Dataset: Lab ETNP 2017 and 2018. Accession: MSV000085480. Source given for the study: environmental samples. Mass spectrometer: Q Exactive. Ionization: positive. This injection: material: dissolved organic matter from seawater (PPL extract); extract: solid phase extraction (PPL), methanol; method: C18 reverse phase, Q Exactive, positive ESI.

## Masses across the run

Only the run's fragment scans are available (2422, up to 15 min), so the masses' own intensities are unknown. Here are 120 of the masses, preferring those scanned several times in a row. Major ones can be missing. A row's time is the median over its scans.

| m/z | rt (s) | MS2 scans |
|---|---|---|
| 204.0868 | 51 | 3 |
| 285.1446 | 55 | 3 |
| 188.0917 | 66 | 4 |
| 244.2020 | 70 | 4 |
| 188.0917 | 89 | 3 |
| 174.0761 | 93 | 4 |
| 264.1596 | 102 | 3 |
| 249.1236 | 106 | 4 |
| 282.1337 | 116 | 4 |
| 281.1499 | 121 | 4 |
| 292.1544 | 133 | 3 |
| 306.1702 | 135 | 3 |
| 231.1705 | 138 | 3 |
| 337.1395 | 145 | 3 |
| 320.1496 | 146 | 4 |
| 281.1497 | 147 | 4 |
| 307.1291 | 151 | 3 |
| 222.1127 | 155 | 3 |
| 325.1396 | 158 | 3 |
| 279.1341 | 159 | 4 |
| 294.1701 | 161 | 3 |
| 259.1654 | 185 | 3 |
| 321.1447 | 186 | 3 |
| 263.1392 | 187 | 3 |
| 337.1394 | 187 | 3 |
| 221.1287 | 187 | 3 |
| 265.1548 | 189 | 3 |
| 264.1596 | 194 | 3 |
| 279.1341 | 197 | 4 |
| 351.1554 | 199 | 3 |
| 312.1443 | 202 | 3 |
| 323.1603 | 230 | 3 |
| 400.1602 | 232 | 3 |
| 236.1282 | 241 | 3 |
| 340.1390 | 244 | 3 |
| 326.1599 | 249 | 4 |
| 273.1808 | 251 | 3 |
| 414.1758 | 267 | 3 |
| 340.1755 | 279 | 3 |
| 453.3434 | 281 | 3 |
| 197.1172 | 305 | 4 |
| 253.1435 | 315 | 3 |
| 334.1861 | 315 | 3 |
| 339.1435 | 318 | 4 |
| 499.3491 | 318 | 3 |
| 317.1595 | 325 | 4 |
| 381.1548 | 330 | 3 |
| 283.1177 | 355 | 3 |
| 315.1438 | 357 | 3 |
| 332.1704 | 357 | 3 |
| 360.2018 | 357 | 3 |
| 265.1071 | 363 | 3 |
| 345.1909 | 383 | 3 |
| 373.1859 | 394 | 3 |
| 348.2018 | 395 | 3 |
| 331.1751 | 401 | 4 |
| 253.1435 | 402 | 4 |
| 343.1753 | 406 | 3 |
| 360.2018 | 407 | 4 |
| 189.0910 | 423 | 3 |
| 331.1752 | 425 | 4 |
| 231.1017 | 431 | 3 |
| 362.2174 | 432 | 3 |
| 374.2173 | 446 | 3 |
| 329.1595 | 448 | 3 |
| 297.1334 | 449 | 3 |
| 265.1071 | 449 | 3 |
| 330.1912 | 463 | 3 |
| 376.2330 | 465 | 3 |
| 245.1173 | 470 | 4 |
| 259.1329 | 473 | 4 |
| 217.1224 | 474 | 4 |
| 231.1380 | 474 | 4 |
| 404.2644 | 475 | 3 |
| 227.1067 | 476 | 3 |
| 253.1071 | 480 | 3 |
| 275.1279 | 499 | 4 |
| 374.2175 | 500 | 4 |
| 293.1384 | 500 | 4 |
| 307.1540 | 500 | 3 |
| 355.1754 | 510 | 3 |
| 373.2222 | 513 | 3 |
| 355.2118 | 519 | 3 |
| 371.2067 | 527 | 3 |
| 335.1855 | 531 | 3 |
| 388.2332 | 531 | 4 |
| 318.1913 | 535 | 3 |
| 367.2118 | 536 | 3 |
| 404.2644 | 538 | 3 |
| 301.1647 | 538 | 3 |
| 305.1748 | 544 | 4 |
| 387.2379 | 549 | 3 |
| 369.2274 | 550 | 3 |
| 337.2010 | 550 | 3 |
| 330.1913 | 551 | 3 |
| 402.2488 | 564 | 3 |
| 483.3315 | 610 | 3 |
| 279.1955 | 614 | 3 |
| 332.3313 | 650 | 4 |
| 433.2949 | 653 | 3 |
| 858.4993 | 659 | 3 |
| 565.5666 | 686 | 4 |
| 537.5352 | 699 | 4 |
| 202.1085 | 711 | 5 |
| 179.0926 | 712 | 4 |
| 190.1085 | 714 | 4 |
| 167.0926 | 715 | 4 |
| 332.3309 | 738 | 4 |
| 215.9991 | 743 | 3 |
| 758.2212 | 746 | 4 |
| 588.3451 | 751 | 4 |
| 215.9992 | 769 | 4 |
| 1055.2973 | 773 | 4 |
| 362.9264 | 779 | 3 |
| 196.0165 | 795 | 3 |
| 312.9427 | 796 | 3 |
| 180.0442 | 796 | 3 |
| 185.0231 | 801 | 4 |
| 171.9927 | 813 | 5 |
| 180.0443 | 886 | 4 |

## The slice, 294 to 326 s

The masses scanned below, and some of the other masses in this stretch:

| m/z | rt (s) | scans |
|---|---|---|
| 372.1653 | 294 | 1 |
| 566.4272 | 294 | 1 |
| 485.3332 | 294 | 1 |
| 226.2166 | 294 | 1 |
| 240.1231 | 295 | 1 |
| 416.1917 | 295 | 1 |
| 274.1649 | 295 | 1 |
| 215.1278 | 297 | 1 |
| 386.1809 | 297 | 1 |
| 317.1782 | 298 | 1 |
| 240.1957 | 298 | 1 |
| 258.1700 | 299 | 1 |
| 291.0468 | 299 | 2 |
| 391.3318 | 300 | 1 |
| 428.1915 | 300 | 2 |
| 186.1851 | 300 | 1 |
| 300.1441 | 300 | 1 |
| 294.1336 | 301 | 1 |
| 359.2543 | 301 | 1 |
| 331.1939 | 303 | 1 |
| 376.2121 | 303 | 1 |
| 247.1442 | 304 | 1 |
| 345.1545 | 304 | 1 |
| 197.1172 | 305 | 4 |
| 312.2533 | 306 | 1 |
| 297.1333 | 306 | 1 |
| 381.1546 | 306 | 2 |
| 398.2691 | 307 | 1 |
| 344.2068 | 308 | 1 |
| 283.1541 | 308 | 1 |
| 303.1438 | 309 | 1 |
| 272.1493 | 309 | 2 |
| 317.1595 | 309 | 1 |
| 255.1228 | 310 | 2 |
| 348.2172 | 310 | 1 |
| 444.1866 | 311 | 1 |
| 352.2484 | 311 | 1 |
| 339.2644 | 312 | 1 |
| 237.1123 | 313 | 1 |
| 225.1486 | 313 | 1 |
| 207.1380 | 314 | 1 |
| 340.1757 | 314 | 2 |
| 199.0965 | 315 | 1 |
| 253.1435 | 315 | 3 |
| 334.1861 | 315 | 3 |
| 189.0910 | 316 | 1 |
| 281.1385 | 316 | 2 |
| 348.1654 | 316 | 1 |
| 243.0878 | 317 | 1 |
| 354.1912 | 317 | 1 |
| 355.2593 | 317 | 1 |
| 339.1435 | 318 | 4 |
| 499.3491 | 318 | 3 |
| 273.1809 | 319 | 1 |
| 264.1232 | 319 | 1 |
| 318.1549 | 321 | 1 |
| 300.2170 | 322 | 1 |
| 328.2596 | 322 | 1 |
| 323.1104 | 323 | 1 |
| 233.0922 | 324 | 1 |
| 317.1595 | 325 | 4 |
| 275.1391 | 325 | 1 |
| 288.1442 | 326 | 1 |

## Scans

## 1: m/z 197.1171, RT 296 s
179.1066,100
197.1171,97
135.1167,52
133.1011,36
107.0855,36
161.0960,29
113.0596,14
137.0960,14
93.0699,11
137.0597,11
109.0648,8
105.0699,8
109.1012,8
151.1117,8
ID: Level 2: Loliolide | C11H16O3 | [M+H]+ | CC1(C)CC(O)CC2(C)OC(=O)C=C12. Belongs to Organoheterocyclic compounds / Benzofurans.
Peak assignments: 93.0699: C7H9+; 105.0699: C8H9+; 107.0855: C8H11+; 109.0648: C7H9O+; 109.1012: C8H13+; 113.0596: C6H9O2+; 133.1011: C10H13+; 135.1167: C10H15+; 137.0597: C8H9O2+; 137.0960: C9H13O+; 151.1117: C10H15O+; 161.0960: C11H13O+; 179.1066: C11H15O2+; 197.1171: precursor

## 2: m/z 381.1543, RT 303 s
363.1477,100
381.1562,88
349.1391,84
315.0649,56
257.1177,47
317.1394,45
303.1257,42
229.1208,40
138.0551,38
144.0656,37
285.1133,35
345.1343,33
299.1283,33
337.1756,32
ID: Likely formula C19H24O8 ([M+H]+, ion C19H25O8+).

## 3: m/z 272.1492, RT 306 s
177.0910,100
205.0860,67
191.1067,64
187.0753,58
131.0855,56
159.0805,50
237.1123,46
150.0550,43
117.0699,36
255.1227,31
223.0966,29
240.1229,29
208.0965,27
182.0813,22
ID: Composition C13H22NO5+; not identified further. Confidence 1.00.
Peak assignments: 117.0699: C9H9+; 131.0855: C10H11+; 159.0805: C11H11O+; 177.0910: C11H13O2+; 182.0813: C9H12NO3+; 187.0753: C12H11O2+; 191.1067: C12H15O2+; 205.0860: C12H13O3+; 208.0965: C11H14NO3+; 223.0966: C12H15O4+; 237.1123: C13H17O4+; 240.1229: C12H18NO4+; 255.1227: C13H19O5+

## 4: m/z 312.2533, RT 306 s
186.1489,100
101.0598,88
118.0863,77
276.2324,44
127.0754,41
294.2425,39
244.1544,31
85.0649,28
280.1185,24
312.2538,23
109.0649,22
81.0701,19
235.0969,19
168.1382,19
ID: Composition C18H34NO3+; not identified further. Confidence 1.00.
Peak assignments: 81.0701: C6H9+; 85.0649: C5H9O+; 101.0598: C5H9O2+; 109.0649: C7H9O+; 118.0863: C5H12NO2+; 127.0754: C7H11O2+; 168.1382: C10H18NO+; 186.1489: C10H20NO2+; 276.2324: C18H30NO+; 294.2425: C18H32NO2+; 312.2538: precursor

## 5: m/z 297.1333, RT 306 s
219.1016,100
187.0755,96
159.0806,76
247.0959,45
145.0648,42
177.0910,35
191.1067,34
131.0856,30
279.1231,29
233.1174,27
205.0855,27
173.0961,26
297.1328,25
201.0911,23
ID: Likely formula C15H20O6 ([M+H]+, ion C15H21O6+). Confidence 0.92.
Peak assignments: 131.0856: C10H11+; 145.0648: C10H9O+; 159.0806: C11H11O+; 173.0961: C12H13O+; 177.0910: C11H13O2+; 187.0755: C12H11O2+; 191.1067: C12H15O2+; 201.0911: C13H13O2+; 205.0855: C12H13O3+; 219.1016: C13H15O3+; 233.1174: C14H17O3+; 247.0959: C14H15O4+; 279.1231: C15H19O5+; 297.1328: precursor

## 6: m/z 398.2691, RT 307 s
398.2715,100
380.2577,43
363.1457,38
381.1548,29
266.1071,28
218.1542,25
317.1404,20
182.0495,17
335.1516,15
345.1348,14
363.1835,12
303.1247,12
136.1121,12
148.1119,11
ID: Neutral losses: H2O to 380.2577. Fragments with one fitting formula: 148.1119 C10H14N+, 136.1121 C9H14N+.

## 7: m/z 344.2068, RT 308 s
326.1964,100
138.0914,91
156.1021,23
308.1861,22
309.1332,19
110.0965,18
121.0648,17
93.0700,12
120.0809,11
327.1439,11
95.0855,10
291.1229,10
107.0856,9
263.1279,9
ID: Likely formula C17H29NO6 ([M+H]+, ion C17H30NO6+). Confidence 0.96.
Peak assignments: 93.0700: C7H9+; 95.0855: C7H11+; 107.0856: C8H11+; 110.0965: C7H12N+; 120.0809: C8H10N+; 121.0648: C8H9O+; 138.0914: C8H12NO+; 156.1021: C8H14NO2+; 263.1279: C15H19O4+; 308.1861: C17H26NO4+; 326.1964: C17H28NO5+

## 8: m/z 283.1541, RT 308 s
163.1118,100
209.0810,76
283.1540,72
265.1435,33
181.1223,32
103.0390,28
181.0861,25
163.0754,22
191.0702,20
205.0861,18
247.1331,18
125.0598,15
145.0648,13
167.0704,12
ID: Composition C15H23O5+; not identified further. Confidence 1.00.
Peak assignments: 103.0390: C4H7O3+; 125.0598: C7H9O2+; 145.0648: C10H9O+; 163.0754: C10H11O2+; 163.1118: C11H15O+; 167.0704: C9H11O3+; 181.0861: C10H13O3+; 181.1223: C11H17O2+; 205.0861: C12H13O3+; 209.0810: C11H13O4+; 247.1331: C15H19O3+; 265.1435: C15H21O4+; 283.1540: precursor

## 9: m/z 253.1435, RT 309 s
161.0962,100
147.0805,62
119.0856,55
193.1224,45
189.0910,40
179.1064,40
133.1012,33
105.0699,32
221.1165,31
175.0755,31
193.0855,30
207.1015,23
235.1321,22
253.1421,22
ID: Composition C14H21O4+; not identified further. Confidence 1.00.
Peak assignments: 105.0699: C8H9+; 119.0856: C9H11+; 133.1012: C10H13+; 147.0805: C10H11O+; 161.0962: C11H13O+; 175.0755: C11H11O2+; 179.1064: C11H15O2+; 189.0910: C12H13O2+; 193.0855: C11H13O3+; 193.1224: C12H17O2+; 207.1015: C12H15O3+; 221.1165: C13H17O3+; 235.1321: C14H19O3+; 253.1421: precursor

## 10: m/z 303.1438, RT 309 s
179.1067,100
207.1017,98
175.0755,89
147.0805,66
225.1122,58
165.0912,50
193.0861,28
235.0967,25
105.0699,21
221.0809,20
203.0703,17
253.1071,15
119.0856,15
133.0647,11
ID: Likely formula C14H22O7 ([M+H]+, ion C14H23O7+). Confidence 0.97.
Peak assignments: 105.0699: C8H9+; 119.0856: C9H11+; 133.0647: C9H9O+; 147.0805: C10H11O+; 165.0912: C10H13O2+; 175.0755: C11H11O2+; 179.1067: C11H15O2+; 193.0861: C11H13O3+; 203.0703: C12H11O3+; 207.1017: C12H15O3+; 221.0809: C12H13O4+; 225.1122: C12H17O4+; 235.0967: C13H15O4+; 253.1071: C13H17O5+

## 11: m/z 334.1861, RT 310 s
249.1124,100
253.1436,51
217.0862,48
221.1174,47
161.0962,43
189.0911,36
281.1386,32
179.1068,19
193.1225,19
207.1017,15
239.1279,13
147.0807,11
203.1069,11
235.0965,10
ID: Likely formula C15H24O7 ([M+NH4]+, ion C15H28NO7+). Confidence 0.98.
Peak assignments: 147.0807: C10H11O+; 161.0962: C11H13O+; 179.1068: C11H15O2+; 189.0911: C12H13O2+; 193.1225: C12H17O2+; 203.1069: C13H15O2+; 207.1017: C12H15O3+; 217.0862: C13H13O3+; 221.1174: C13H17O3+; 235.0965: C13H15O4+; 239.1279: C13H19O4+; 249.1124: C14H17O4+; 253.1436: C14H21O4+; 281.1386: C15H21O5+

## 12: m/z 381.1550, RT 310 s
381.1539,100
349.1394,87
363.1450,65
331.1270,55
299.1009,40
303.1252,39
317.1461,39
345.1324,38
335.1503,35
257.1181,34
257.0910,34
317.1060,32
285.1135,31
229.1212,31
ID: Likely formula C19H24O8 ([M+H]+, ion C19H25O8+).

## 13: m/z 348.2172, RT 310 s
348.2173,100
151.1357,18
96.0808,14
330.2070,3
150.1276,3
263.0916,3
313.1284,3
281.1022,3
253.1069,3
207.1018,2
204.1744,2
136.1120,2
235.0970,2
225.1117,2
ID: Composition C20H30NO4+; not identified further. Confidence 0.92.
Peak assignments: 96.0808: C6H10N+; 136.1120: C9H14N+; 150.1276: C10H16N+; 204.1744: C14H22N+; 207.1018: C12H15O3+; 225.1117: C12H17O4+; 235.0970: C13H15O4+; 330.2070: C20H28NO3+; 348.2173: precursor

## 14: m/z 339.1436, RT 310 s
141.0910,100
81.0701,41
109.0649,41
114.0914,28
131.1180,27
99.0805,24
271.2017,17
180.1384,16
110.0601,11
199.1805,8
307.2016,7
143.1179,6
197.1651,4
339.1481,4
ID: Likely formula C17H22O7 ([M+H]+, ion C17H23O7+). A better scan would help confirm this. Confidence 0.90.
Peak assignments: 81.0701: C6H9+; 99.0805: C6H11O+; 109.0649: C7H9O+; 141.0910: C8H13O2+

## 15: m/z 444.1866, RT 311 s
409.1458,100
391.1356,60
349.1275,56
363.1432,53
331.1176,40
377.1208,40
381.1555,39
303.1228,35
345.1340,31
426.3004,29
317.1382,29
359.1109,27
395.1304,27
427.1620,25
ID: Likely formula C20H26O10 ([M+NH4]+, ion C20H30NO10+). Confidence 0.95.
Peak assignments: 303.1228: C17H19O5+; 317.1382: C18H21O5+; 331.1176: C18H19O6+; 345.1340: C19H21O6+; 349.1275: C18H21O7+; 363.1432: C19H23O7+; 381.1555: C19H25O8+

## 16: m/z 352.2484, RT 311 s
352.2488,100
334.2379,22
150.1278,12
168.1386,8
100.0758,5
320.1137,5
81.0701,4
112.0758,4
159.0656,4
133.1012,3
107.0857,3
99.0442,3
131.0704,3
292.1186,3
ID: Composition C20H34NO4+; not identified further. Confidence 0.99.
Peak assignments: 81.0701: C6H9+; 99.0442: C5H7O2+; 100.0758: C5H10NO+; 107.0857: C8H11+; 112.0758: C6H10NO+; 131.0704: C6H11O3+; 133.1012: C10H13+; 150.1278: C10H16N+; 159.0656: C7H11O4+; 168.1386: C10H18NO+; 334.2379: C20H32NO3+; 352.2488: precursor

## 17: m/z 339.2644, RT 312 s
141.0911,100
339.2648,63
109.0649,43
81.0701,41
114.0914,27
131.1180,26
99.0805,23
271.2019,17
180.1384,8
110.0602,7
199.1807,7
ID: Best ion formula, uncertain: C19H35N2O3+. Confidence 0.72.
Peak assignments: 81.0701: C6H9+; 99.0805: C6H11O+; 109.0649: C7H9O+; 110.0602: C6H8NO+; 114.0914: C6H12NO+; 131.1180: C6H15N2O+; 141.0911: C8H13O2+; 180.1384: C11H18NO+; 199.1807: C11H23N2O+; 271.2019: C14H27N2O3+; 339.2648: precursor

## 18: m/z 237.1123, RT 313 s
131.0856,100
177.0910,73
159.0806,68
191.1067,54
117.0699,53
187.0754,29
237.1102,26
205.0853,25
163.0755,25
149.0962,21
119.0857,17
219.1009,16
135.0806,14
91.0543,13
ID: Composition C13H17O4+; not identified further. Confidence 1.00.
Peak assignments: 91.0543: C7H7+; 117.0699: C9H9+; 119.0857: C9H11+; 131.0856: C10H11+; 135.0806: C9H11O+; 149.0962: C10H13O+; 159.0806: C11H11O+; 163.0755: C10H11O2+; 177.0910: C11H13O2+; 187.0754: C12H11O2+; 191.1067: C12H15O2+; 205.0853: C12H13O3+; 219.1009: C13H15O3+; 237.1102: precursor

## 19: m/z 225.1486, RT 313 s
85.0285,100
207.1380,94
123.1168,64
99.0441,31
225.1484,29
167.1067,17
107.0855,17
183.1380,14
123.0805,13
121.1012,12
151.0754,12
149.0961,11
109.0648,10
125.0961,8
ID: Composition C13H21O3+; not identified further. Confidence 1.00.
Peak assignments: 85.0285: C4H5O2+; 99.0441: C5H7O2+; 107.0855: C8H11+; 109.0648: C7H9O+; 121.1012: C9H13+; 123.0805: C8H11O+; 123.1168: C9H15+; 125.0961: C8H13O+; 149.0961: C10H13O+; 151.0754: C9H11O2+; 167.1067: C10H15O2+; 183.1380: C11H19O2+; 207.1380: C13H19O2+; 225.1484: precursor

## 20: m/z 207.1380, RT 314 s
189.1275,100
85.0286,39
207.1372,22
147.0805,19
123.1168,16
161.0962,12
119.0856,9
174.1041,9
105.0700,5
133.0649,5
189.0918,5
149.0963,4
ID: Composition C13H19O2+; not identified further. Confidence 0.99.
Peak assignments: 85.0286: C4H5O2+; 105.0700: C8H9+; 119.0856: C9H11+; 123.1168: C9H15+; 133.0649: C9H9O+; 147.0805: C10H11O+; 149.0963: C10H13O+; 161.0962: C11H13O+; 189.1275: C13H17O+; 207.1372: precursor

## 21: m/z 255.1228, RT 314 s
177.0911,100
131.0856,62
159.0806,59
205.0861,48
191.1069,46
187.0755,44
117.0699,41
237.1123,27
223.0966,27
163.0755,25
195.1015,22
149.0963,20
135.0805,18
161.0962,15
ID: Composition C13H19O5+; not identified further. Confidence 1.00.
Peak assignments: 117.0699: C9H9+; 131.0856: C10H11+; 135.0805: C9H11O+; 149.0963: C10H13O+; 159.0806: C11H11O+; 161.0962: C11H13O+; 163.0755: C10H11O2+; 177.0911: C11H13O2+; 187.0755: C12H11O2+; 191.1069: C12H15O2+; 195.1015: C11H15O3+; 205.0861: C12H13O3+; 223.0966: C12H15O4+; 237.1123: C13H17O4+

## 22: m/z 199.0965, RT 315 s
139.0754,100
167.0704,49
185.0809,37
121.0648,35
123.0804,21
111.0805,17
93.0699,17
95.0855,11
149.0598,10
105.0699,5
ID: Likely formula C10H14O4 ([M+H]+, ion C10H15O4+). Confidence 0.95.
Peak assignments: 93.0699: C7H9+; 95.0855: C7H11+; 105.0699: C8H9+; 111.0805: C7H11O+; 121.0648: C8H9O+; 123.0804: C8H11O+; 139.0754: C8H11O2+; 149.0598: C9H9O2+; 167.0704: C9H11O3+; 185.0809: C9H13O4+

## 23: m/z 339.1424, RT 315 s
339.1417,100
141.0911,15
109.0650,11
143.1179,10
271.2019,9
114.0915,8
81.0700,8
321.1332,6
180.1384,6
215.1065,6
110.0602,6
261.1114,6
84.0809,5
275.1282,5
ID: Tentative formulas, best first: C16H20N4NaO3+ 0.08. Neutral losses: H2O to 321.1332. Fragments with one fitting formula: 143.1179 C7H15N2O+, 141.0911 C8H13O2+, 114.0915 C6H12NO+, 110.0602 C6H8NO+, 109.0650 C7H9O+, 84.0809 C5H10N+, 81.0700 C6H9+.

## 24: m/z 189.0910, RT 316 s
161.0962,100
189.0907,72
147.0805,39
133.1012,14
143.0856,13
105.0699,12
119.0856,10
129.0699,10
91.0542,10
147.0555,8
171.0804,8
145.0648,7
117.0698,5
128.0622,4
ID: Composition C12H13O2+; not identified further. Confidence 1.00.
Peak assignments: 91.0542: C7H7+; 105.0699: C8H9+; 117.0698: C9H9+; 119.0856: C9H11+; 129.0699: C10H9+; 133.1012: C10H13+; 143.0856: C11H11+; 145.0648: C10H9O+; 147.0805: C10H11O+; 161.0962: C11H13O+; 171.0804: C12H11O+; 189.0907: precursor

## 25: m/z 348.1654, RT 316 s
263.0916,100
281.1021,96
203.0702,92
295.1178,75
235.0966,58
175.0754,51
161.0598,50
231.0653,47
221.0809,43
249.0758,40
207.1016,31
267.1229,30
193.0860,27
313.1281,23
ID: Likely formula C15H22O8 ([M+NH4]+, ion C15H26NO8+). Confidence 1.00.
Peak assignments: 161.0598: C10H9O2+; 175.0754: C11H11O2+; 203.0702: C12H11O3+; 207.1016: C12H15O3+; 221.0809: C12H13O4+; 231.0653: C13H11O4+; 235.0966: C13H15O4+; 249.0758: C13H13O5+; 263.0916: C14H15O5+; 267.1229: C14H19O5+; 281.1021: C14H17O6+; 295.1178: C15H19O6+; 313.1281: C15H21O7+

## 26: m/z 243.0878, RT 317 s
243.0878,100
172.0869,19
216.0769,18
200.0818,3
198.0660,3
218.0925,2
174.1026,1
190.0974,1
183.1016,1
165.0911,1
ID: Neutral formula C12H10N4O2 ([M+H]+); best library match lumichrome, SMILES Cc1cc2nc3nc(O)nc(O)c3nc2cc1C. Belongs to Organoheterocyclic compounds > Pteridines and derivatives.
Peak assignments: 172.0869: C10H10N3+; 198.0660: C11H8N3O+; 200.0818: C11H10N3O+; 216.0769: C11H10N3O2+; 243.0878: precursor

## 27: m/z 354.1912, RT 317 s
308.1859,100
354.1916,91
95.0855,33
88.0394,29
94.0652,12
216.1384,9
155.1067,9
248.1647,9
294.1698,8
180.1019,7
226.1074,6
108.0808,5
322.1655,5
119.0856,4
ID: Likely formula C18H27NO6 ([M+H]+, ion C18H28NO6+). Confidence 0.92. Likely class: Carboxylic acids and derivatives.
Peak assignments: 88.0394: C3H6NO2+; 94.0652: C6H8N+; 95.0855: C7H11+; 108.0808: C7H10N+; 119.0856: C9H11+; 155.1067: C9H15O2+; 180.1019: C10H14NO2+; 216.1384: C14H18NO+; 226.1074: C11H16NO4+; 248.1647: C15H22NO2+; 294.1698: C16H24NO4+; 308.1859: C17H26NO4+; 322.1655: C17H24NO5+; 354.1916: precursor

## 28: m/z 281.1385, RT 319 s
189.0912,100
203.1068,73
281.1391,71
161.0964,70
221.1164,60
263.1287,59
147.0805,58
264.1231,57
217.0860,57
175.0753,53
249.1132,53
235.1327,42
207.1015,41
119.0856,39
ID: Neutral losses: H2O to 263.1287, CH4O to 249.1132, CH2O2 to 235.1327, C2H4O2 to 221.1164. Fragments with one fitting formula: 119.0856 C9H11+.

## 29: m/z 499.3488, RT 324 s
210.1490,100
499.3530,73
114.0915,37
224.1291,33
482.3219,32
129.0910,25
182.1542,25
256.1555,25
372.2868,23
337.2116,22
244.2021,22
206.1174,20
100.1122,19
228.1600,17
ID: Neutral losses: NH3 to 482.3219. Fragments with one fitting formula: 129.0910 C7H13O2+, 114.0915 C6H12NO+, 100.1122 C6H14N+.

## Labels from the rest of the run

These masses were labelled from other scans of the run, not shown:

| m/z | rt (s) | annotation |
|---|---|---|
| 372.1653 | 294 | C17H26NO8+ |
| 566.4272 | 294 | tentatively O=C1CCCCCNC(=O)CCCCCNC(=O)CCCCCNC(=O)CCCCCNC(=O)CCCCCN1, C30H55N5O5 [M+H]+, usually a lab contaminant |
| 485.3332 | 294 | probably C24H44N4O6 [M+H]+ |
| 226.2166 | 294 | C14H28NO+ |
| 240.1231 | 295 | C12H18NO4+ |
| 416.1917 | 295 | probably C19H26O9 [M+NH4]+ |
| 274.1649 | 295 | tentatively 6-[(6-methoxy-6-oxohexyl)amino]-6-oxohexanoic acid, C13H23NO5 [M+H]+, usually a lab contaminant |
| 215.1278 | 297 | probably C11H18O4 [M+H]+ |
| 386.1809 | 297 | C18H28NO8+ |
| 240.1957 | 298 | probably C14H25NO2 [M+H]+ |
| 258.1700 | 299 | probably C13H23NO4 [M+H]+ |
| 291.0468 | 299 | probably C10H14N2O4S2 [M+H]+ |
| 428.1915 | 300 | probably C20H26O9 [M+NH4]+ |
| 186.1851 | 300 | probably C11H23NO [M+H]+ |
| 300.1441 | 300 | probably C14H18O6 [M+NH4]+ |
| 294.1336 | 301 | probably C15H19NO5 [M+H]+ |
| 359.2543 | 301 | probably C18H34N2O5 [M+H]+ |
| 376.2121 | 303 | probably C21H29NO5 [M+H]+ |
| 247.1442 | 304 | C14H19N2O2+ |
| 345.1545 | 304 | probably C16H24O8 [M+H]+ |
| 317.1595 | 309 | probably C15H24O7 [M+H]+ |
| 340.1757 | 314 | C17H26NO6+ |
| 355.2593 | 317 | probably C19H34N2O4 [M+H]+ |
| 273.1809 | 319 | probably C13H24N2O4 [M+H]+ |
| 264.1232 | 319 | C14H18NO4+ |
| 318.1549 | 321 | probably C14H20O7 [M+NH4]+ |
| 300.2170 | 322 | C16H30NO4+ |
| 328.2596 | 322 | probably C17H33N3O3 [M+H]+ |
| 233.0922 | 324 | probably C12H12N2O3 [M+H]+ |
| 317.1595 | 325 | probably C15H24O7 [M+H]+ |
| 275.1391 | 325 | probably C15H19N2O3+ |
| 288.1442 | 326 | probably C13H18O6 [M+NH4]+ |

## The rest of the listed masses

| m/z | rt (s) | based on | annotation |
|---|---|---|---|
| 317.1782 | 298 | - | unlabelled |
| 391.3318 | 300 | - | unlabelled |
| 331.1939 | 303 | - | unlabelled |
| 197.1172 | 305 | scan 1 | putatively Loliolide, C11H16O3 [M+H]+ |
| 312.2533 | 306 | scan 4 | C18H34NO3+ |
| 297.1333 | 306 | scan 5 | probably C15H20O6 [M+H]+ |
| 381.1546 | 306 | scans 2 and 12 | probably C19H24O8 [M+H]+ |
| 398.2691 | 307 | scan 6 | unlabelled |
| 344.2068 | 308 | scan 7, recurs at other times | probably C17H29NO6 [M+H]+ (perhaps background, or a peak's tail) |
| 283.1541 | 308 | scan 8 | C15H23O5+ |
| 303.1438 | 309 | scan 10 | probably C14H22O7 [M+H]+ |
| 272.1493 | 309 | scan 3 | C13H22NO5+ |
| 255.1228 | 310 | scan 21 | C13H19O5+ |
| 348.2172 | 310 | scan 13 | C20H30NO4+ |
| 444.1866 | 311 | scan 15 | probably C20H26O10 [M+NH4]+ |
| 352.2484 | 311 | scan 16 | C20H34NO4+ |
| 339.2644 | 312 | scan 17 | tentatively C19H35N2O3+ |
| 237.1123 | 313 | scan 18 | C13H17O4+ |
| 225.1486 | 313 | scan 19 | C13H21O3+ |
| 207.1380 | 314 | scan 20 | C13H19O2+ |
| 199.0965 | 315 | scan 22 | probably C10H14O4 [M+H]+ |
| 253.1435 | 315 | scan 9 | C14H21O4+ |
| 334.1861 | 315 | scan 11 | probably C15H24O7 [M+NH4]+ |
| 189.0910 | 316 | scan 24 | C12H13O2+ |
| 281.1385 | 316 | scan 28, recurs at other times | unlabelled (perhaps background, or a peak's tail) |
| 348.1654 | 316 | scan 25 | probably C15H22O8 [M+NH4]+ |
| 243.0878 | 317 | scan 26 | putatively lumichrome, C12H10N4O2 [M+H]+ |
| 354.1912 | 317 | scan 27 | probably C18H27NO6 [M+H]+ |
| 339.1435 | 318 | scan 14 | probably C17H22O7 [M+H]+ |
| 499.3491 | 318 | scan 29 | unlabelled |
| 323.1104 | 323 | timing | probably [M+Na]+ of the molecule that gives 318.1549 (C14H20O7) |

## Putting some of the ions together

- At 321 s, 2 masses probably come from one molecule, C14H20O7: 318.1549 [M+NH4]+ and 323.1104 [M+Na]+.